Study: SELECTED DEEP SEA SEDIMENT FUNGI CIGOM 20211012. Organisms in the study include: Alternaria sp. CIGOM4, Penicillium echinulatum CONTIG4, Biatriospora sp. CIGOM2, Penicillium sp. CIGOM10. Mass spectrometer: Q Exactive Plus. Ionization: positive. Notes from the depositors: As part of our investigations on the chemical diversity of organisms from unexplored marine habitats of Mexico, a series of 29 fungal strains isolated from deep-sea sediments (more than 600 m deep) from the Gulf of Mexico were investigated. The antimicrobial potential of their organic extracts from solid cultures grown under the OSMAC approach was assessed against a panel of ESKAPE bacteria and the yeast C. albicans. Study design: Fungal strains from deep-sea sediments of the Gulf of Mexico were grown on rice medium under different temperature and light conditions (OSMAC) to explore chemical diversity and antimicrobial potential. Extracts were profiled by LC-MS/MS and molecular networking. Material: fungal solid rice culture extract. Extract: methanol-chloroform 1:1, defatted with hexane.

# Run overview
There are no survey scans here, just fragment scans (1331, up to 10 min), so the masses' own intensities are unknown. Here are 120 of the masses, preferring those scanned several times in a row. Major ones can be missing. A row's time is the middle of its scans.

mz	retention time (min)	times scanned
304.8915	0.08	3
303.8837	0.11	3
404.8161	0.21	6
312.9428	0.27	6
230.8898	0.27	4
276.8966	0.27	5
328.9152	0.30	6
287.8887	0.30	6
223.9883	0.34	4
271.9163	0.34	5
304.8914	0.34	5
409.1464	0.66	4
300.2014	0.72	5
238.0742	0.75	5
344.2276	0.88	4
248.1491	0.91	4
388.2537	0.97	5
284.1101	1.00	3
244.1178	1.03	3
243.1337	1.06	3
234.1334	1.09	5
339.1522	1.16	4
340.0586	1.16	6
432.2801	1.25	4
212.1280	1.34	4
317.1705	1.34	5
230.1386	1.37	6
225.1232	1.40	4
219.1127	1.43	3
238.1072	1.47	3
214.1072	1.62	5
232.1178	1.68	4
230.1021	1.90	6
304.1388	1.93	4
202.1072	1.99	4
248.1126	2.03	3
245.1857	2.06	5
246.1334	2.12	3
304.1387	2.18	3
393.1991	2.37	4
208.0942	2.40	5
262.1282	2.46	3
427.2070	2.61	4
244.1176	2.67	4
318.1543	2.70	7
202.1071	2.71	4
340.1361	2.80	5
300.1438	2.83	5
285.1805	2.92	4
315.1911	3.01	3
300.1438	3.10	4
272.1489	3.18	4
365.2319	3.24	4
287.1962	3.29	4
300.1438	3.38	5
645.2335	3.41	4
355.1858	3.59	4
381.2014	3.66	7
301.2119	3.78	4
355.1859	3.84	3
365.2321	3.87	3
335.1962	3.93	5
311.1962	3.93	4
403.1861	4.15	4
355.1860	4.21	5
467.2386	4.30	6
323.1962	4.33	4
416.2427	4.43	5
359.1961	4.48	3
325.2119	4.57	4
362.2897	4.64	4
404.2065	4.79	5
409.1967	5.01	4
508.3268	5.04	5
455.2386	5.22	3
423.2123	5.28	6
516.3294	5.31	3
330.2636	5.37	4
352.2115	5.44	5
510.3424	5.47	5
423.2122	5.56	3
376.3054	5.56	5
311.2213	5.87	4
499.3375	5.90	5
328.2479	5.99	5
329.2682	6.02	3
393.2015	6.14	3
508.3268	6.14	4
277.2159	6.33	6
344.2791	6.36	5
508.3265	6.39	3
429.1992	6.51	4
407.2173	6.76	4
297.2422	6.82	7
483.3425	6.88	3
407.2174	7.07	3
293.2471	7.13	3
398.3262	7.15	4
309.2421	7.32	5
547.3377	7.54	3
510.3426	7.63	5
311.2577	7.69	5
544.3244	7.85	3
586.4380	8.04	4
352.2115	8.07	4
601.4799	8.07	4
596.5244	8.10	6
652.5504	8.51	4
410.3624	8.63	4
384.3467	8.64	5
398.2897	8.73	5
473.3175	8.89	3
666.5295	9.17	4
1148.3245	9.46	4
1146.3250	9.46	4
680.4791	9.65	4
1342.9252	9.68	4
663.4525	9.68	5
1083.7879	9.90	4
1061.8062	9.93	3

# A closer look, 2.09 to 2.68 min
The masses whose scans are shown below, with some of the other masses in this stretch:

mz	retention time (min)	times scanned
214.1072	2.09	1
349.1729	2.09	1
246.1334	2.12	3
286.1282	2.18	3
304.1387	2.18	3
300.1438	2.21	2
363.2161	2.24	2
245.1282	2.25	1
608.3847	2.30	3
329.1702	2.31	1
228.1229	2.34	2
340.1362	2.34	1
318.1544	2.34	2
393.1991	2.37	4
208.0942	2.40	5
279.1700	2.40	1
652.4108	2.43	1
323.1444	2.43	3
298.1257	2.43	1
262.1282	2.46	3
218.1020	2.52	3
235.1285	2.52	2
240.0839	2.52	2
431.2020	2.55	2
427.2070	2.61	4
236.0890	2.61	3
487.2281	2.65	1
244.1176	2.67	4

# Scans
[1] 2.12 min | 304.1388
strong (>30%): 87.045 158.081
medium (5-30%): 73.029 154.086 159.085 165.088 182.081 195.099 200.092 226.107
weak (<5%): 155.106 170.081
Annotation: Ion C13H22NO7+, likely [M+H]+ of C13H21NO7; structure open. Confidence 0.74.

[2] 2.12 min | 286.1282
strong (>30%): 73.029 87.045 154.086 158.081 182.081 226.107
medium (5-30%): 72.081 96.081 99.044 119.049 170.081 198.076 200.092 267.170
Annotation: Comes out with scan 1, and together they fit one molecule, C13H21NO7, as [M+H]+ there and [M+H-H2O]+ here. The ion is then C13H20NO6+.

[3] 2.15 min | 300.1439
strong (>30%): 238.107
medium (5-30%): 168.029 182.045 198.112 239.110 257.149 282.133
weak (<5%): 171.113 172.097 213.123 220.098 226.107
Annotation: Ion C14H22NO6+, likely [M+H]+ of C14H21NO6; structure open. Confidence 0.90.

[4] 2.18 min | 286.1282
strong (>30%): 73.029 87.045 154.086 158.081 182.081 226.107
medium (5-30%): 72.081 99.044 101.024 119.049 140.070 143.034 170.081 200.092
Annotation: Appears at about the same time as scan 1, and the two masses fit one molecule, C13H21NO7, as [M+H]+ there and [M+H-H2O]+ here. So this ion is probably C13H20NO6+.

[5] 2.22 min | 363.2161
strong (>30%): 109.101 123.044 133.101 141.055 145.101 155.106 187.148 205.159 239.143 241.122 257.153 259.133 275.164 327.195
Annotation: Ion C21H31O5+, likely [M+H]+ of C21H30O5; structure open. Confidence 0.75.

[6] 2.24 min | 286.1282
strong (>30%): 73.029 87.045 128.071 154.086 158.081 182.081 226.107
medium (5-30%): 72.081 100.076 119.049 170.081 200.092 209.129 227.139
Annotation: Comes out with scan 1, and together they fit one molecule, C13H21NO7, as [M+H]+ there and [M+H-H2O]+ here. That would make the ion C13H20NO6+.

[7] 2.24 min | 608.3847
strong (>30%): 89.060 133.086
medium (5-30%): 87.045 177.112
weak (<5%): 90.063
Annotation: Tentative: HO-PEG13-OH (C26H54O14, [M+NH4]+), C(COCCOCCOCCOCCOCCOCCOCCO)OCCOCCOCCOCCOCCO, or a close isomer.

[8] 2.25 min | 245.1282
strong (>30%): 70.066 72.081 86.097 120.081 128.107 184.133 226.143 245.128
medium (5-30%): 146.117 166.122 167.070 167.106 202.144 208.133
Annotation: Ion formula C14H17N2O2+; adduct and structure open. Confidence 0.99.

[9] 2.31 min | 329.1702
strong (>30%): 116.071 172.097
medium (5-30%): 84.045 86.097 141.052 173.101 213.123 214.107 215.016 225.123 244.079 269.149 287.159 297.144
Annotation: Ion C15H25N2O6+, likely [M+H]+ of C15H24N2O6; structure open. Confidence 0.80.

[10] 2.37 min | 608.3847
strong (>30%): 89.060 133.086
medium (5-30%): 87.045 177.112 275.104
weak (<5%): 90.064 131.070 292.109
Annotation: Tentative: HO-PEG13-OH (C26H54O14, [M+NH4]+), OCCOCCOCCOCCOCCOCCOCCOCCOCCOCCOCCOCCOCCO, or a close isomer.

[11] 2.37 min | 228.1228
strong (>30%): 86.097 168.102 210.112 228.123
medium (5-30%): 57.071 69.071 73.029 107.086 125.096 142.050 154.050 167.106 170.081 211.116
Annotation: Ion C11H18NO4+, likely [M+H]+ of C11H17NO4; structure open. Confidence 0.77.

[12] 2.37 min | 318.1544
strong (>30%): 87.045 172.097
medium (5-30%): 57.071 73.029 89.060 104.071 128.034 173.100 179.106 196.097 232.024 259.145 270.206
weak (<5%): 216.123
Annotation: Ion formula C14H24NO7+; adduct and structure open. May be an in-source fragment. Confidence 0.96.

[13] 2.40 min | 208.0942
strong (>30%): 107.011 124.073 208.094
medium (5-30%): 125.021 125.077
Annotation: Ion C9H15NNaO3+, likely [M+Na]+ of C9H15NO3; structure open. Confidence 0.98.

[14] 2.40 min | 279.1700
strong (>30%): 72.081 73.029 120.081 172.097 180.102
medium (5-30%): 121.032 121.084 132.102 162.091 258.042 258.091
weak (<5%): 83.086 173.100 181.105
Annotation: Ion C15H23N2O3+, likely [M+H]+ of C15H22N2O3; structure open. Confidence 0.95. Class: Carboxylic acids and derivatives.
Candidates for C15H22N2O3 [M+H]+, with the chance of each:
COC(=O)C(Cc1ccccc1)NC(=O)C(N)C(C)C, p=0.29
methyl 2-(2-aminopentanoylamino)-3-phenylpropanoate, CCCC(N)C(=O)NC(Cc1ccccc1)C(=O)OC, p=0.04
H-Leu-Phe-OH, CC(C)CC(N)C(=O)NC(Cc1ccccc1)C(=O)O, p=0.03
none of these, p=0.64

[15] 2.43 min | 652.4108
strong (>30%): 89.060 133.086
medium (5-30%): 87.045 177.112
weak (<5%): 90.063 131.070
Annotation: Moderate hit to HO-PEG14-OH, OCCOCCOCCOCCOCCOCCOCCOCCOCCOCCOCCOCCOCCOCCO; C28H58O15 as [M+NH4]+. The formula is firmer than the structure.

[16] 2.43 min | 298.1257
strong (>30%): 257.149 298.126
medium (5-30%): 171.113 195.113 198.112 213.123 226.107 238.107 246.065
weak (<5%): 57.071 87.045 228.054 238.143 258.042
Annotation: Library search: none. No confident formula. By mass alone: 87.045 C4H7O2+.

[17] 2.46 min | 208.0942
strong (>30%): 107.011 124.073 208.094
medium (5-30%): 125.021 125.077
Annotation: Ion C9H15NNaO3+, likely [M+Na]+ of C9H15NO3; structure open. Confidence 0.97.

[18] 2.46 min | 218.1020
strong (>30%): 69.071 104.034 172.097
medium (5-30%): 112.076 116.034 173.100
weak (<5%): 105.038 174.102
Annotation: Ion C9H16NO5+, likely [M+H]+ of C9H15NO5; structure open. Confidence 0.99.
Candidates for C9H15NO5 [M+H]+, with the chance of each:
CCC(C)C(NC(=O)C(=O)OC)C(=O)O (in silico), p=0.17
none of these, p=0.83

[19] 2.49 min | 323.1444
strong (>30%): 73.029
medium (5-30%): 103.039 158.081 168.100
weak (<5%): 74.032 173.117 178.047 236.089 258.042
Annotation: Best ion formula, uncertain: C12H23N2O8+. Confidence 0.51.

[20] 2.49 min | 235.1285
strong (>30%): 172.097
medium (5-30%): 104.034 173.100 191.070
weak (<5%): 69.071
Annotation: Comes out with scan 18, and the two masses fit one molecule, C9H15NO5, as [M+H]+ there and [M+NH4]+ here. The ion is then C9H19N2O5+.

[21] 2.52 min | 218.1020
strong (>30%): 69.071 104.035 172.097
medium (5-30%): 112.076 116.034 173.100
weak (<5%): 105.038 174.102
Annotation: Ion C9H16NO5+, likely [M+H]+ of C9H15NO5; structure open. Confidence 0.99. Class: Carboxylic acids and derivatives.
Candidates for C9H15NO5 [M+H]+, with the chance of each:
CCC(C)C(NC(=O)C(=O)OC)C(=O)O (in silico), p=0.17
none of these, p=0.83

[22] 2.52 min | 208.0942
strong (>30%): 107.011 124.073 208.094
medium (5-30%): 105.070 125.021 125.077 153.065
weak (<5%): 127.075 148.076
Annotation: Ion C9H15NNaO3+, likely [M+Na]+ of C9H15NO3; structure open. Confidence 0.95.

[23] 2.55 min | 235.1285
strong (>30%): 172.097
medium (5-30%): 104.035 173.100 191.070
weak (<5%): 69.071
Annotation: Elutes with scan 18, and the two masses fit one molecule, C9H15NO5, as [M+H]+ there and [M+NH4]+ here. The ion is then C9H19N2O5+.

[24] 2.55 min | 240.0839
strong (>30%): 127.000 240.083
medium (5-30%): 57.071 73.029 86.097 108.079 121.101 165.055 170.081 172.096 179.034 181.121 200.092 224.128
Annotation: Comes out with scan 18, and together they fit one molecule, C9H15NO5, as [M+H]+ there and [M+Na]+ here. That would make the ion C9H15NNaO5+.
Candidates for C9H15NO5 [M+Na]+, with the chance of each:
CC(C)CC(NC(=O)C(=O)CO)C(=O)O (in silico), p=0.06
CCC(C)C(NC(=O)C(=O)CO)C(=O)O (in silico), p=0.04
none of these, p=0.90

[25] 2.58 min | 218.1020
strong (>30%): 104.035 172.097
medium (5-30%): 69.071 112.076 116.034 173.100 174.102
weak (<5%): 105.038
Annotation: Ion C9H16NO5+, likely [M+H]+ of C9H15NO5; structure open. Confidence 0.96.
Candidates for C9H15NO5 [M+H]+, with the chance of each:
2-[(2-carboxyacetyl)amino]-3-methylpentanoic acid, CCC(C)C(NC(=O)CC(=O)O)C(=O)O (in silico), p=0.19
none of these, p=0.81

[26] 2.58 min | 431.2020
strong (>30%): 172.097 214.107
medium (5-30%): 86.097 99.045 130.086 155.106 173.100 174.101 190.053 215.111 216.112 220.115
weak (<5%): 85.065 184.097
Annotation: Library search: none. No confident formula. By mass alone: 172.097 C8H14NO3+, 130.086 C6H12NO2+, 99.045 C5H7O2+, 86.097 C5H12N+.

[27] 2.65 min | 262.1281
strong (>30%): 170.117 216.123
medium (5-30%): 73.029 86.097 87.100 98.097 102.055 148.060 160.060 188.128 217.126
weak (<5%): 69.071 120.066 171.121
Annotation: Ion C11H20NO6+, likely [M+H]+ of C11H19NO6; structure open. Confidence 0.99. Class: Carboxylic acids and derivatives.

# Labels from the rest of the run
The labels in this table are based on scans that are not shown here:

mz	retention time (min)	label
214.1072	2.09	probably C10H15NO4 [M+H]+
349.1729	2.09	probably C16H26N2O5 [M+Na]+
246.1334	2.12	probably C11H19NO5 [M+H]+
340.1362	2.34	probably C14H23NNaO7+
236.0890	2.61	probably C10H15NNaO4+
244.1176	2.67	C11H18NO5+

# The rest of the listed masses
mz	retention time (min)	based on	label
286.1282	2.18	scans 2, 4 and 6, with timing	probably [M+H-H2O]+ of the molecule that gives 304.1387 (C13H21NO7)
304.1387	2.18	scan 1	probably C13H21NO7 [M+H]+
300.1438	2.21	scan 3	probably C14H21NO6 [M+H]+
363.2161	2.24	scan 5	probably C21H30O5 [M+H]+
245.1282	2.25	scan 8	C14H17N2O2+
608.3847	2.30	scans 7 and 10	tentatively HO-PEG13-OH or an isomer, C26H54O14 [M+NH4]+, usually a lab contaminant
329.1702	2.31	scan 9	probably C15H24N2O6 [M+H]+
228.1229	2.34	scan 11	probably C11H17NO4 [M+H]+
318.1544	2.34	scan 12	C14H24NO7+
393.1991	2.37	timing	probably [2M+Na]+ of the molecule that gives 208.0942 (C9H15NO3)
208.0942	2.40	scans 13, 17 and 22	probably C9H15NO3 [M+Na]+
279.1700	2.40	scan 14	probably C15H22N2O3 [M+H]+
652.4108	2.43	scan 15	tentatively HO-PEG14-OH or an isomer, C28H58O15 [M+NH4]+, usually a lab contaminant
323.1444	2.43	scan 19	tentatively C12H23N2O8+
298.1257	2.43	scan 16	no label
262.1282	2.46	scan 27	probably C11H19NO6 [M+H]+
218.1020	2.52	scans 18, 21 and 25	probably C9H15NO5 [M+H]+
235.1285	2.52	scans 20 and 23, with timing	probably [M+NH4]+ of the molecule that gives 218.1020 (C9H15NO5)
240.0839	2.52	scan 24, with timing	probably [M+Na]+ of the molecule that gives 218.1020 (C9H15NO5)
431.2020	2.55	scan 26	no label
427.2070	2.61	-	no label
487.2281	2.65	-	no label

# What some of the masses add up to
- At 2.18 min, 2 masses probably come from one molecule, C13H21NO7: 304.1387 [M+H]+ and 286.1282 [M+H-H2O]+.
- At 2.40 min, 2 masses probably come from one molecule, C9H15NO3: 208.0942 [M+Na]+ and 393.1991 [2M+Na]+.
- At 2.52 min, 3 masses probably come from one molecule, C9H15NO5: 218.1020 [M+H]+, 240.0839 [M+Na]+ and 235.1285 [M+NH4]+.